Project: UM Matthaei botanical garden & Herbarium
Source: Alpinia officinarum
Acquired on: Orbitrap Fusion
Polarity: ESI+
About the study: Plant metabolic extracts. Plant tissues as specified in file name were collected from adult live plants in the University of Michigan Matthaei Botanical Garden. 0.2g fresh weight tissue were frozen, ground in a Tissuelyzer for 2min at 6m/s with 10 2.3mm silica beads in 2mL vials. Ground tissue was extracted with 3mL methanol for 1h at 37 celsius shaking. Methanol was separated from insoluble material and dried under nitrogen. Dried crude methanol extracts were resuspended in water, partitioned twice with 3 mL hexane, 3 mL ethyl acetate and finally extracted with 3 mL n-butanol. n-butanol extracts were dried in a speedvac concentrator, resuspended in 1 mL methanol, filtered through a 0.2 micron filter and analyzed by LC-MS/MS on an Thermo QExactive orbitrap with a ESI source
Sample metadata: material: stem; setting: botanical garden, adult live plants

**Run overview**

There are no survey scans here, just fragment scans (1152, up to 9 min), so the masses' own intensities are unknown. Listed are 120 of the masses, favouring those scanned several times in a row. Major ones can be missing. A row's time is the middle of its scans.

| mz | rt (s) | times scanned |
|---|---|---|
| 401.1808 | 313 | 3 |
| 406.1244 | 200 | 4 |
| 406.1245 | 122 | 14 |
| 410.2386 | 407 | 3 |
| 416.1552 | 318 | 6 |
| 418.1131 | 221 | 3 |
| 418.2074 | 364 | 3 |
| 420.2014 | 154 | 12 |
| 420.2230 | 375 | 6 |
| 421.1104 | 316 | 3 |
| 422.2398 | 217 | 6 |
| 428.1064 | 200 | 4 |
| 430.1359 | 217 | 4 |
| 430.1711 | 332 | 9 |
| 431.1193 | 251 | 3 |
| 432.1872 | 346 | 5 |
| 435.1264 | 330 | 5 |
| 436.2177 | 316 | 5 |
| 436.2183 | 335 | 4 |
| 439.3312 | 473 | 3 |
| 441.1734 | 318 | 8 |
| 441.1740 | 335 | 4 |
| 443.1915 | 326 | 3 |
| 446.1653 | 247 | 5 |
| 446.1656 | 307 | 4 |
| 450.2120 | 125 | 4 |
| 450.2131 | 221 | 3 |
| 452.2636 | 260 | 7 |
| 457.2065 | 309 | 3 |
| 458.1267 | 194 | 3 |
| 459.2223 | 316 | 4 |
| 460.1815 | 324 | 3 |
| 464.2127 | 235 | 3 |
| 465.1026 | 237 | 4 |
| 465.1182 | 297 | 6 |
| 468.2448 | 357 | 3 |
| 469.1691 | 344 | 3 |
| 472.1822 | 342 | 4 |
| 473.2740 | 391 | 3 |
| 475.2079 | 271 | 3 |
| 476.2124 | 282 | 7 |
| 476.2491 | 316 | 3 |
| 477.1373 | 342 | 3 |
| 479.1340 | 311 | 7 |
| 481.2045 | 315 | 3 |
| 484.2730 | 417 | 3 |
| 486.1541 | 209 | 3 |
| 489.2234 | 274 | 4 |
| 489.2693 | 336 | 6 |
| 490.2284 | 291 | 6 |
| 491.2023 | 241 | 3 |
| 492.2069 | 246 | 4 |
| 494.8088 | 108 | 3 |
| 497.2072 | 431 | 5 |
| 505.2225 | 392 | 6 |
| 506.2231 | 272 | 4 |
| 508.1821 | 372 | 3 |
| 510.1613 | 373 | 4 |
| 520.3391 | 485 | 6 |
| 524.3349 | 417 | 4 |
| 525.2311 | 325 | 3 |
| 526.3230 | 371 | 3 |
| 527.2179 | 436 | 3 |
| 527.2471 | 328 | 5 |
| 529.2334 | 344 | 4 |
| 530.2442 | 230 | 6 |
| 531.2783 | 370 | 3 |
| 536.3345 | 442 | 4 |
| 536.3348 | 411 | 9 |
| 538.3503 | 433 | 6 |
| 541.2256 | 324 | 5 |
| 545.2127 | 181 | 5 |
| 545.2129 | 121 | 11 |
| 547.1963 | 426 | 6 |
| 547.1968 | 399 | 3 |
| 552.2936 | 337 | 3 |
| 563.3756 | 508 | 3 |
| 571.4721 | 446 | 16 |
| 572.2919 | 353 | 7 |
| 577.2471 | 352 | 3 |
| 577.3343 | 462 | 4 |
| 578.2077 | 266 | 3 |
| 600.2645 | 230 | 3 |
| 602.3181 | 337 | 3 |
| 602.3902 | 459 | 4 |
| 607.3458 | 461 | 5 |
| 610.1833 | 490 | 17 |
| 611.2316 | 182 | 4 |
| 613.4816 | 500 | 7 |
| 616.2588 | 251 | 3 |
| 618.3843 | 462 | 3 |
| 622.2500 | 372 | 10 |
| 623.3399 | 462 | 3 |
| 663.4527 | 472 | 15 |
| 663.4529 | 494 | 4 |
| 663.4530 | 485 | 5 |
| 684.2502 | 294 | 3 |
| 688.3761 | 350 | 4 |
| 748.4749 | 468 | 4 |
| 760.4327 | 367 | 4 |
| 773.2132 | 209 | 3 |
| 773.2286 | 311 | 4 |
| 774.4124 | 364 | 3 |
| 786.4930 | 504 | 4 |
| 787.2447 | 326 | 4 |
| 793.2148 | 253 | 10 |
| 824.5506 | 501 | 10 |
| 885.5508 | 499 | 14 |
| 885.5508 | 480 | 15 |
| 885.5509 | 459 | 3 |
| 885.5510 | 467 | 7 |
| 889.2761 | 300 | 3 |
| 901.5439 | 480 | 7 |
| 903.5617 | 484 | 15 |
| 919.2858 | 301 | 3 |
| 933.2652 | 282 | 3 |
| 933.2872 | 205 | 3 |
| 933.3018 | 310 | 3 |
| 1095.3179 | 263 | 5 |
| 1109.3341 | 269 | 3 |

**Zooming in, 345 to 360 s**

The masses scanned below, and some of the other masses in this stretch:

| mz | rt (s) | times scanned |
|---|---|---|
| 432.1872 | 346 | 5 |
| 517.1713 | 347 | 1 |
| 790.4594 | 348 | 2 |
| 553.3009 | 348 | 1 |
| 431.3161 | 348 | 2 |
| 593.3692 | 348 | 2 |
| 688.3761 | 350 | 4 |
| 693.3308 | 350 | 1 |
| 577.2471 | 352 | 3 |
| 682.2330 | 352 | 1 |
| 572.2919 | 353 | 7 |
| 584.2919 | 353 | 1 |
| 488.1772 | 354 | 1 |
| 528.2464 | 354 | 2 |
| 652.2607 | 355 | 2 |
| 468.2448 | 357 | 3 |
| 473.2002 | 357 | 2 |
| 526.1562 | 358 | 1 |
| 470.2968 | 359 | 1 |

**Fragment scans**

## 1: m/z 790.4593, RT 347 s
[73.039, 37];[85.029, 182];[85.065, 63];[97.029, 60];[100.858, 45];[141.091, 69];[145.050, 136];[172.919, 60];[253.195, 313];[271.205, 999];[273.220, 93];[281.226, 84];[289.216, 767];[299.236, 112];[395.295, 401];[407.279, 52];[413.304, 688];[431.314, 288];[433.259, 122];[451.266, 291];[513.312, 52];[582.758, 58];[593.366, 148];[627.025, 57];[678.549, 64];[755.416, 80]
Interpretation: Likely formula C39H64O15 ([M+NH4]+, ion C39H68NO15+). Confidence 0.99. Likely class: Steroids and steroid derivatives.
Fragment ions: 85.029 C4H5O2+; 85.065 C5H9O+; 97.029 C5H5O2+; 141.091 C8H13O2+; 145.050 C6H9O4+; 253.195 C19H25+; 271.205 C19H27O+; 281.226 C21H29+; 289.216 C19H29O2+; 299.236 C21H31O+; 395.295 C27H39O2+; 407.279 C24H39O5+; 413.304 C27H41O3+; 433.259 C25H37O6+; 593.366 C33H53O9+ (loss of C6H15NO6)

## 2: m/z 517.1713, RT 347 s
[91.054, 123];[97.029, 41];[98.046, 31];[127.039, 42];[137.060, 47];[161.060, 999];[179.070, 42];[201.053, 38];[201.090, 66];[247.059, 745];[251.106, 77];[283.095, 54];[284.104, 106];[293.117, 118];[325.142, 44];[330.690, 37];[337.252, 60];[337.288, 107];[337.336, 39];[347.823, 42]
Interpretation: Small ions: 91.054 C7H7+. Tentative formulas, best first: C26H29O11+, score 0.40.

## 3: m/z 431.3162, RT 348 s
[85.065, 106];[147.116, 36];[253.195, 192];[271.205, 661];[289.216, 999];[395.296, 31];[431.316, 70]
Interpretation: Likely formula C27H42O4 ([M+H]+, ion C27H43O4+). Confidence 0.89.
Ranked candidates for C27H42O4 [M+H]+: 10% 1beta-Hydroxycrabbogenin, C=C1CCC2(OC1)OC1CC3C4CCC5CC(O)CC(O)C5(C)C4CCC3(C)C1C2C; 3% CC1C2C(CC3C4CCC5CC(O)CCC5(C)C4C=CC32C)OC12CCC(C)(O)CO2; 87% none of these
Fragment ions: 85.065 C5H9O+; 253.195 C19H25+ (loss of C8H18O4); 271.205 C19H27O+ (loss of C8H16O3); 289.216 C19H29O2+ (loss of C8H14O2); 431.316 precursor

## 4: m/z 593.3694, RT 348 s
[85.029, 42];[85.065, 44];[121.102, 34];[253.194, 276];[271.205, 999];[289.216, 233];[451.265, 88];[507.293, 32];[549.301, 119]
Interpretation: Likely formula C33H52O9 ([M+H]+, ion C33H53O9+). Confidence 0.96.
Fragment ions: 85.029 C4H5O2+; 85.065 C5H9O+; 253.194 C19H25+; 271.205 C19H27O+; 289.216 C19H29O2+

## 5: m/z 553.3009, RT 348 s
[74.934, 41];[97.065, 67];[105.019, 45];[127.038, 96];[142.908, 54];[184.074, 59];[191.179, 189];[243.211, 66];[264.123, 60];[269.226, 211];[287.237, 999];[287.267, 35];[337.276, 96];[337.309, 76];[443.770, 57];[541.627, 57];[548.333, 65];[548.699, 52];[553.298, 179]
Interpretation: Tentative composition C29H45O10+. Confidence 0.81.
Fragment ions: 97.065 C6H9O+; 105.019 C3H5O4+; 127.038 C6H7O3+; 191.179 C14H23+; 243.211 C18H27+; 269.226 C20H29+; 287.237 C20H31O+; 337.309 C22H41O2+; 553.298 precursor

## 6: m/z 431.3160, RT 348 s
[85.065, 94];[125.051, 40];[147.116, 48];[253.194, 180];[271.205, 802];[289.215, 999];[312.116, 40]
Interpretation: Likely formula C27H42O4 ([M+H]+, ion C27H43O4+). Confidence 0.89.
Ranked candidates for C27H42O4 [M+H]+: 10% 1beta-Hydroxycrabbogenin, C=C1CCC2(OC1)OC1CC3C4CCC5CC(O)CC(O)C5(C)C4CCC3(C)C1C2C; 3% CC1C2C(CC3C4CCC5CC(O)CCC5(C)C4C=CC32C)OC12CCC(C)(O)CO2; 87% none of these
Fragment ions: 85.065 C5H9O+; 147.116 C11H15+; 253.194 C19H25+ (loss of C8H18O4); 271.205 C19H27O+ (loss of C8H16O3); 289.215 C19H29O2+ (loss of C8H14O2)

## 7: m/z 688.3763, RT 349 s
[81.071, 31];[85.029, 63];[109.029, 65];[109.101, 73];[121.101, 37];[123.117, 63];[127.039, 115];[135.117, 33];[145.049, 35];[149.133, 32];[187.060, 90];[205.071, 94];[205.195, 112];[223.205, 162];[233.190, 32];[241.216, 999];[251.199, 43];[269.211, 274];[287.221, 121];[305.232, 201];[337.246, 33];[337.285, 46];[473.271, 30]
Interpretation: Likely formula C30H54O16 ([M+NH4]+, ion C30H58NO16+). Confidence 0.80.
Ranked candidates for C30H54O16 [M+NH4]+: 16% CC(=O)OCC1OC(OCCC(O)CCCCCCCCCCCC(O)C(=O)O)C(O)C(O)C1OC1OC(CO)C(O)C(O)C1O; 7% CC(=O)OCC1OC(OCC(O)CCCCCCCCCCCCC(O)C(=O)O)C(O)C(O)C1OC1OC(CO)C(O)C(O)C1O; 4% CC(=O)OCC1OC(OC(CCCCCCCCCCCC(CO)OC2OC(CO)C(O)C(O)C2O)CC(=O)O)C(O)C(O)C1O; 73% none of these
Fragment ions: 85.029 C4H5O2+; 109.029 C6H5O2+; 109.101 C8H13+; 123.117 C9H15+; 127.039 C6H7O3+; 187.060 C8H11O5+; 205.071 C8H13O6+; 205.195 C15H25+; 223.205 C15H27O+; 241.216 C15H29O2+; 269.211 C16H29O3+; 287.221 C16H31O4+; 305.232 C16H33O5+

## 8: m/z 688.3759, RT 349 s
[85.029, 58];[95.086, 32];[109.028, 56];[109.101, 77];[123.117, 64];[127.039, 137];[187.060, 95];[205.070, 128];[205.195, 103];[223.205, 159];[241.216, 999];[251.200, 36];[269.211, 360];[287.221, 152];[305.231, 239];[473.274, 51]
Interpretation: Likely formula C30H54O16 ([M+NH4]+, ion C30H58NO16+). Confidence 0.80.
Ranked candidates for C30H54O16 [M+NH4]+: 16% CC(=O)OCC1OC(OCCC(O)CCCCCCCCCCCC(O)C(=O)O)C(O)C(O)C1OC1OC(CO)C(O)C(O)C1O; 7% CC(=O)OCC1OC(OCC(O)CCCCCCCCCCCCC(O)C(=O)O)C(O)C(O)C1OC1OC(CO)C(O)C(O)C1O; 4% CC(=O)OCC1OC(OC(CCCCCCCCCCCC(CO)OC2OC(CO)C(O)C(O)C2O)CC(=O)O)C(O)C(O)C1O; 73% none of these
Fragment ions: 85.029 C4H5O2+; 109.028 C6H5O2+; 109.101 C8H13+; 123.117 C9H15+; 127.039 C6H7O3+; 187.060 C8H11O5+; 205.070 C8H13O6+; 205.195 C15H25+; 223.205 C15H27O+; 241.216 C15H29O2+; 269.211 C16H29O3+; 287.221 C16H31O4+; 305.231 C16H33O5+

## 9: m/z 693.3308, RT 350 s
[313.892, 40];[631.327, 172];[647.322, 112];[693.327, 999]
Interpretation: Elutes with scan 7, and together they fit one molecule, C30H54O16, as [M+NH4]+ there and [M+Na]+ here. The ion is then C30H54NaO16+.
Fragment ions: 631.327 C29H52NaO13+ (loss of CH2O3); 693.327 precursor

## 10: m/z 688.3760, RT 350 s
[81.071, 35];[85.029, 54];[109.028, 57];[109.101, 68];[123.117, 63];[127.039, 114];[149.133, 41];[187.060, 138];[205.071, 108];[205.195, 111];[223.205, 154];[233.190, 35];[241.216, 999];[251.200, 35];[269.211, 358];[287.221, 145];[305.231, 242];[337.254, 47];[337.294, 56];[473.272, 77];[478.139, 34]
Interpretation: Likely formula C30H54O16 ([M+NH4]+, ion C30H58NO16+). Confidence 0.80.
Ranked candidates for C30H54O16 [M+NH4]+: 16% CC(=O)OCC1OC(OCCC(O)CCCCCCCCCCCC(O)C(=O)O)C(O)C(O)C1OC1OC(CO)C(O)C(O)C1O; 7% CC(=O)OCC1OC(OCC(O)CCCCCCCCCCCCC(O)C(=O)O)C(O)C(O)C1OC1OC(CO)C(O)C(O)C1O; 4% CC(=O)OCC1OC(OC(CCCCCCCCCCCC(CO)OC2OC(CO)C(O)C(O)C2O)CC(=O)O)C(O)C(O)C1O; 73% none of these
Fragment ions: 85.029 C4H5O2+; 109.028 C6H5O2+; 109.101 C8H13+; 123.117 C9H15+; 127.039 C6H7O3+; 149.133 C11H17+; 187.060 C8H11O5+; 205.071 C8H13O6+; 205.195 C15H25+; 223.205 C15H27O+; 241.216 C15H29O2+; 269.211 C16H29O3+; 287.221 C16H31O4+; 337.254 C24H33O+

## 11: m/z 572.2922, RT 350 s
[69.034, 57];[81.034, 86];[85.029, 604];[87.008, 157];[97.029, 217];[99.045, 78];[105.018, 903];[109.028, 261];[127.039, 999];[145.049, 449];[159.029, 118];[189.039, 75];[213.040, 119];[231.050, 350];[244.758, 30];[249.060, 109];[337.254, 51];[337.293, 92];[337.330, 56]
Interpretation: Tentative composition C24H46NO14+. Confidence 0.65.
Fragment ions: 69.034 C4H5O+; 81.034 C5H5O+; 85.029 C4H5O2+; 87.008 C3H3O3+; 97.029 C5H5O2+; 99.045 C5H7O2+; 105.018 C3H5O4+; 109.028 C6H5O2+; 127.039 C6H7O3+; 145.049 C6H9O4+; 159.029 C6H7O5+; 189.039 C7H9O6+; 213.040 C9H9O6+; 231.050 C9H11O7+; 249.060 C9H13O8+

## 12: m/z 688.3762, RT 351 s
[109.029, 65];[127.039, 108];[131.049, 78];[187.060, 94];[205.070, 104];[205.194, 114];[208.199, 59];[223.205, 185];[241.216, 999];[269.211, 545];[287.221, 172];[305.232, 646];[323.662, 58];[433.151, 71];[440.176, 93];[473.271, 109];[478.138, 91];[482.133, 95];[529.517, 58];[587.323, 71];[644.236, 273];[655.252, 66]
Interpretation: Likely formula C30H54O16 ([M+NH4]+, ion C30H58NO16+). Confidence 0.77.
Ranked candidates for C30H54O16 [M+NH4]+: 16% CC(=O)OCC1OC(OCCC(O)CCCCCCCCCCCC(O)C(=O)O)C(O)C(O)C1OC1OC(CO)C(O)C(O)C1O; 7% CC(=O)OCC1OC(OCC(O)CCCCCCCCCCCCC(O)C(=O)O)C(O)C(O)C1OC1OC(CO)C(O)C(O)C1O; 4% CC(=O)OCC1OC(OC(CCCCCCCCCCCC(CO)OC2OC(CO)C(O)C(O)C2O)CC(=O)O)C(O)C(O)C1O; 73% none of these
Fragment ions: 109.029 C6H5O2+; 127.039 C6H7O3+; 131.049 C9H7O+; 187.060 C8H11O5+; 205.070 C8H13O6+; 205.194 C15H25+; 223.205 C15H27O+; 241.216 C15H29O2+; 269.211 C16H29O3+; 287.221 C16H31O4+; 305.232 C16H33O5+; 440.176 C17H30NO12+

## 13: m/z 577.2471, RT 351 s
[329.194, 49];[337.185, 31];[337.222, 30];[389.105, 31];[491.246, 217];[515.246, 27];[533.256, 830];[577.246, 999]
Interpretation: Tentative composition C26H41O14+. This scan alone may not settle the call.

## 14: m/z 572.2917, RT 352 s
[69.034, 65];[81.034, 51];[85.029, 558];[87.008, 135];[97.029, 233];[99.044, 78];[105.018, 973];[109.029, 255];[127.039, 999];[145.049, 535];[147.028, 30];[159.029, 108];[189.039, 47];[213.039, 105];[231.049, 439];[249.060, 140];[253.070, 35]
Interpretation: Tentative composition C24H46NO14+. Confidence 0.65.
Fragment ions: 69.034 C4H5O+; 81.034 C5H5O+; 85.029 C4H5O2+; 87.008 C3H3O3+; 97.029 C5H5O2+; 99.044 C5H7O2+; 105.018 C3H5O4+; 109.029 C6H5O2+; 127.039 C6H7O3+; 145.049 C6H9O4+; 159.029 C6H7O5+; 189.039 C7H9O6+; 213.039 C9H9O6+; 231.049 C9H11O7+; 249.060 C9H13O8+

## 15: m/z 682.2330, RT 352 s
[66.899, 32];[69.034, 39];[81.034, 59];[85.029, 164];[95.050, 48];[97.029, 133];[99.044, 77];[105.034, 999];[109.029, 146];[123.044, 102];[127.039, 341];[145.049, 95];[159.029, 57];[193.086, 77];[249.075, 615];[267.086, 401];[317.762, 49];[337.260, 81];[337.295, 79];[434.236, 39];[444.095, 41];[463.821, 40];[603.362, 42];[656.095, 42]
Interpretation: Tentative composition C31H40NO16+. Confidence 0.74.
Fragment ions: 81.034 C5H5O+; 85.029 C4H5O2+; 95.050 C6H7O+; 97.029 C5H5O2+; 99.044 C5H7O2+; 105.034 C7H5O+; 109.029 C6H5O2+; 123.044 C7H7O2+; 127.039 C6H7O3+; 145.049 C6H9O4+; 159.029 C6H7O5+; 193.086 C11H13O3+; 249.075 C13H13O5+; 267.086 C13H15O6+

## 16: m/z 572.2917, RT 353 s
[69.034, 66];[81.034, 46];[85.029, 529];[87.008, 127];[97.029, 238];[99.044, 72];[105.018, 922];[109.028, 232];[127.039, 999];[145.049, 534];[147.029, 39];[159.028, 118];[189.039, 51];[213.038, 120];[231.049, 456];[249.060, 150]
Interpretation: Tentative composition C24H46NO14+. Confidence 0.65.
Fragment ions: 69.034 C4H5O+; 81.034 C5H5O+; 85.029 C4H5O2+; 87.008 C3H3O3+; 97.029 C5H5O2+; 99.044 C5H7O2+; 105.018 C3H5O4+; 109.028 C6H5O2+; 127.039 C6H7O3+; 145.049 C6H9O4+; 159.028 C6H7O5+; 189.039 C7H9O6+; 213.038 C9H9O6+; 231.049 C9H11O7+; 249.060 C9H13O8+

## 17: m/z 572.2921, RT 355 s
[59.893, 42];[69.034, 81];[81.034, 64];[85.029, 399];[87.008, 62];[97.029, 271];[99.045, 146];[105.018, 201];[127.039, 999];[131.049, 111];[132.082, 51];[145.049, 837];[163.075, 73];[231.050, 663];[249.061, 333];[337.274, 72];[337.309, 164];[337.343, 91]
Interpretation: Tentative composition C24H46NO14+. Confidence 0.65.
Fragment ions: 69.034 C4H5O+; 81.034 C5H5O+; 85.029 C4H5O2+; 87.008 C3H3O3+; 97.029 C5H5O2+; 99.045 C5H7O2+; 105.018 C3H5O4+; 127.039 C6H7O3+; 131.049 C9H7O+; 145.049 C6H9O4+; 163.075 C10H11O2+; 231.050 C9H11O7+; 249.061 C9H13O8+; 337.274 C21H37O3+

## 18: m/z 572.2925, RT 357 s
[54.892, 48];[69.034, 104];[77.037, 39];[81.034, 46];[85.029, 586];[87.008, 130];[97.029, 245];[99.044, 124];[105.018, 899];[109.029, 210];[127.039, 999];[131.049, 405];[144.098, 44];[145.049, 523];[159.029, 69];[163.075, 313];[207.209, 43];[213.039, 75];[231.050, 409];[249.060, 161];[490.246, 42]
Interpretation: Tentative composition C24H46NO14+. Confidence 0.65.
Fragment ions: 69.034 C4H5O+; 81.034 C5H5O+; 85.029 C4H5O2+; 87.008 C3H3O3+; 97.029 C5H5O2+; 99.044 C5H7O2+; 105.018 C3H5O4+; 109.029 C6H5O2+; 127.039 C6H7O3+; 131.049 C9H7O+; 145.049 C6H9O4+; 159.029 C6H7O5+; 163.075 C10H11O2+; 213.039 C9H9O6+; 231.050 C9H11O7+; 249.060 C9H13O8+

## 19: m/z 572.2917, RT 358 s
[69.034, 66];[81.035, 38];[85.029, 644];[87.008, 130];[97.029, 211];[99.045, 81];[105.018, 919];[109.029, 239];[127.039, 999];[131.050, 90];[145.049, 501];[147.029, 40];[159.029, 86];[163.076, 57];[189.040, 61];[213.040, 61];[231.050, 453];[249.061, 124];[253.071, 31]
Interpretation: Tentative composition C24H46NO14+. Confidence 0.65.
Fragment ions: 69.034 C4H5O+; 85.029 C4H5O2+; 87.008 C3H3O3+; 97.029 C5H5O2+; 99.045 C5H7O2+; 105.018 C3H5O4+; 109.029 C6H5O2+; 127.039 C6H7O3+; 131.050 C9H7O+; 145.049 C6H9O4+; 159.029 C6H7O5+; 163.076 C10H11O2+; 189.040 C7H9O6+; 213.040 C9H9O6+; 231.050 C9H11O7+; 249.061 C9H13O8+

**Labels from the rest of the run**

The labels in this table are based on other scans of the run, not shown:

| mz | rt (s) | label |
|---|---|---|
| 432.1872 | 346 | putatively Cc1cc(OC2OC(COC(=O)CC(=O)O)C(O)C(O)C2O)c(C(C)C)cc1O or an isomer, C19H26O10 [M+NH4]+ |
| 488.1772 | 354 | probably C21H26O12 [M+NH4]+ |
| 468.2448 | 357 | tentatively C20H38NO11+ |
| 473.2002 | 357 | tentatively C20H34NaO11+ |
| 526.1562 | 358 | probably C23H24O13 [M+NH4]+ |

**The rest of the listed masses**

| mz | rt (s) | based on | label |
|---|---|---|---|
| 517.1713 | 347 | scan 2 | no label |
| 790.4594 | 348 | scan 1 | probably C39H64O15 [M+NH4]+ |
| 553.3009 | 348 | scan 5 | tentatively C29H45O10+ |
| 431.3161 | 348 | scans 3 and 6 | probably C27H42O4 [M+H]+ |
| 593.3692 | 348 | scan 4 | probably C33H52O9 [M+H]+ |
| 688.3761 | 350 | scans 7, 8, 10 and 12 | probably C30H54O16 [M+NH4]+ |
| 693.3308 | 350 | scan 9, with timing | probably [M+Na]+ of the molecule that gives 688.3761 (C30H54O16) |
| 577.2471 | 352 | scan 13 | tentatively C26H41O14+ |
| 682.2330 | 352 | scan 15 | tentatively C31H40NO16+ |
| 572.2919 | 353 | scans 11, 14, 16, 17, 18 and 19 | tentatively C24H46NO14+ |
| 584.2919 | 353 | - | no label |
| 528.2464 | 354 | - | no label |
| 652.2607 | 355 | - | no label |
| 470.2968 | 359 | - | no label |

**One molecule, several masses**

- At 350 s, 2 masses probably come from one molecule, C30H54O16: 688.3761 [M+NH4]+ and 693.3308 [M+Na]+.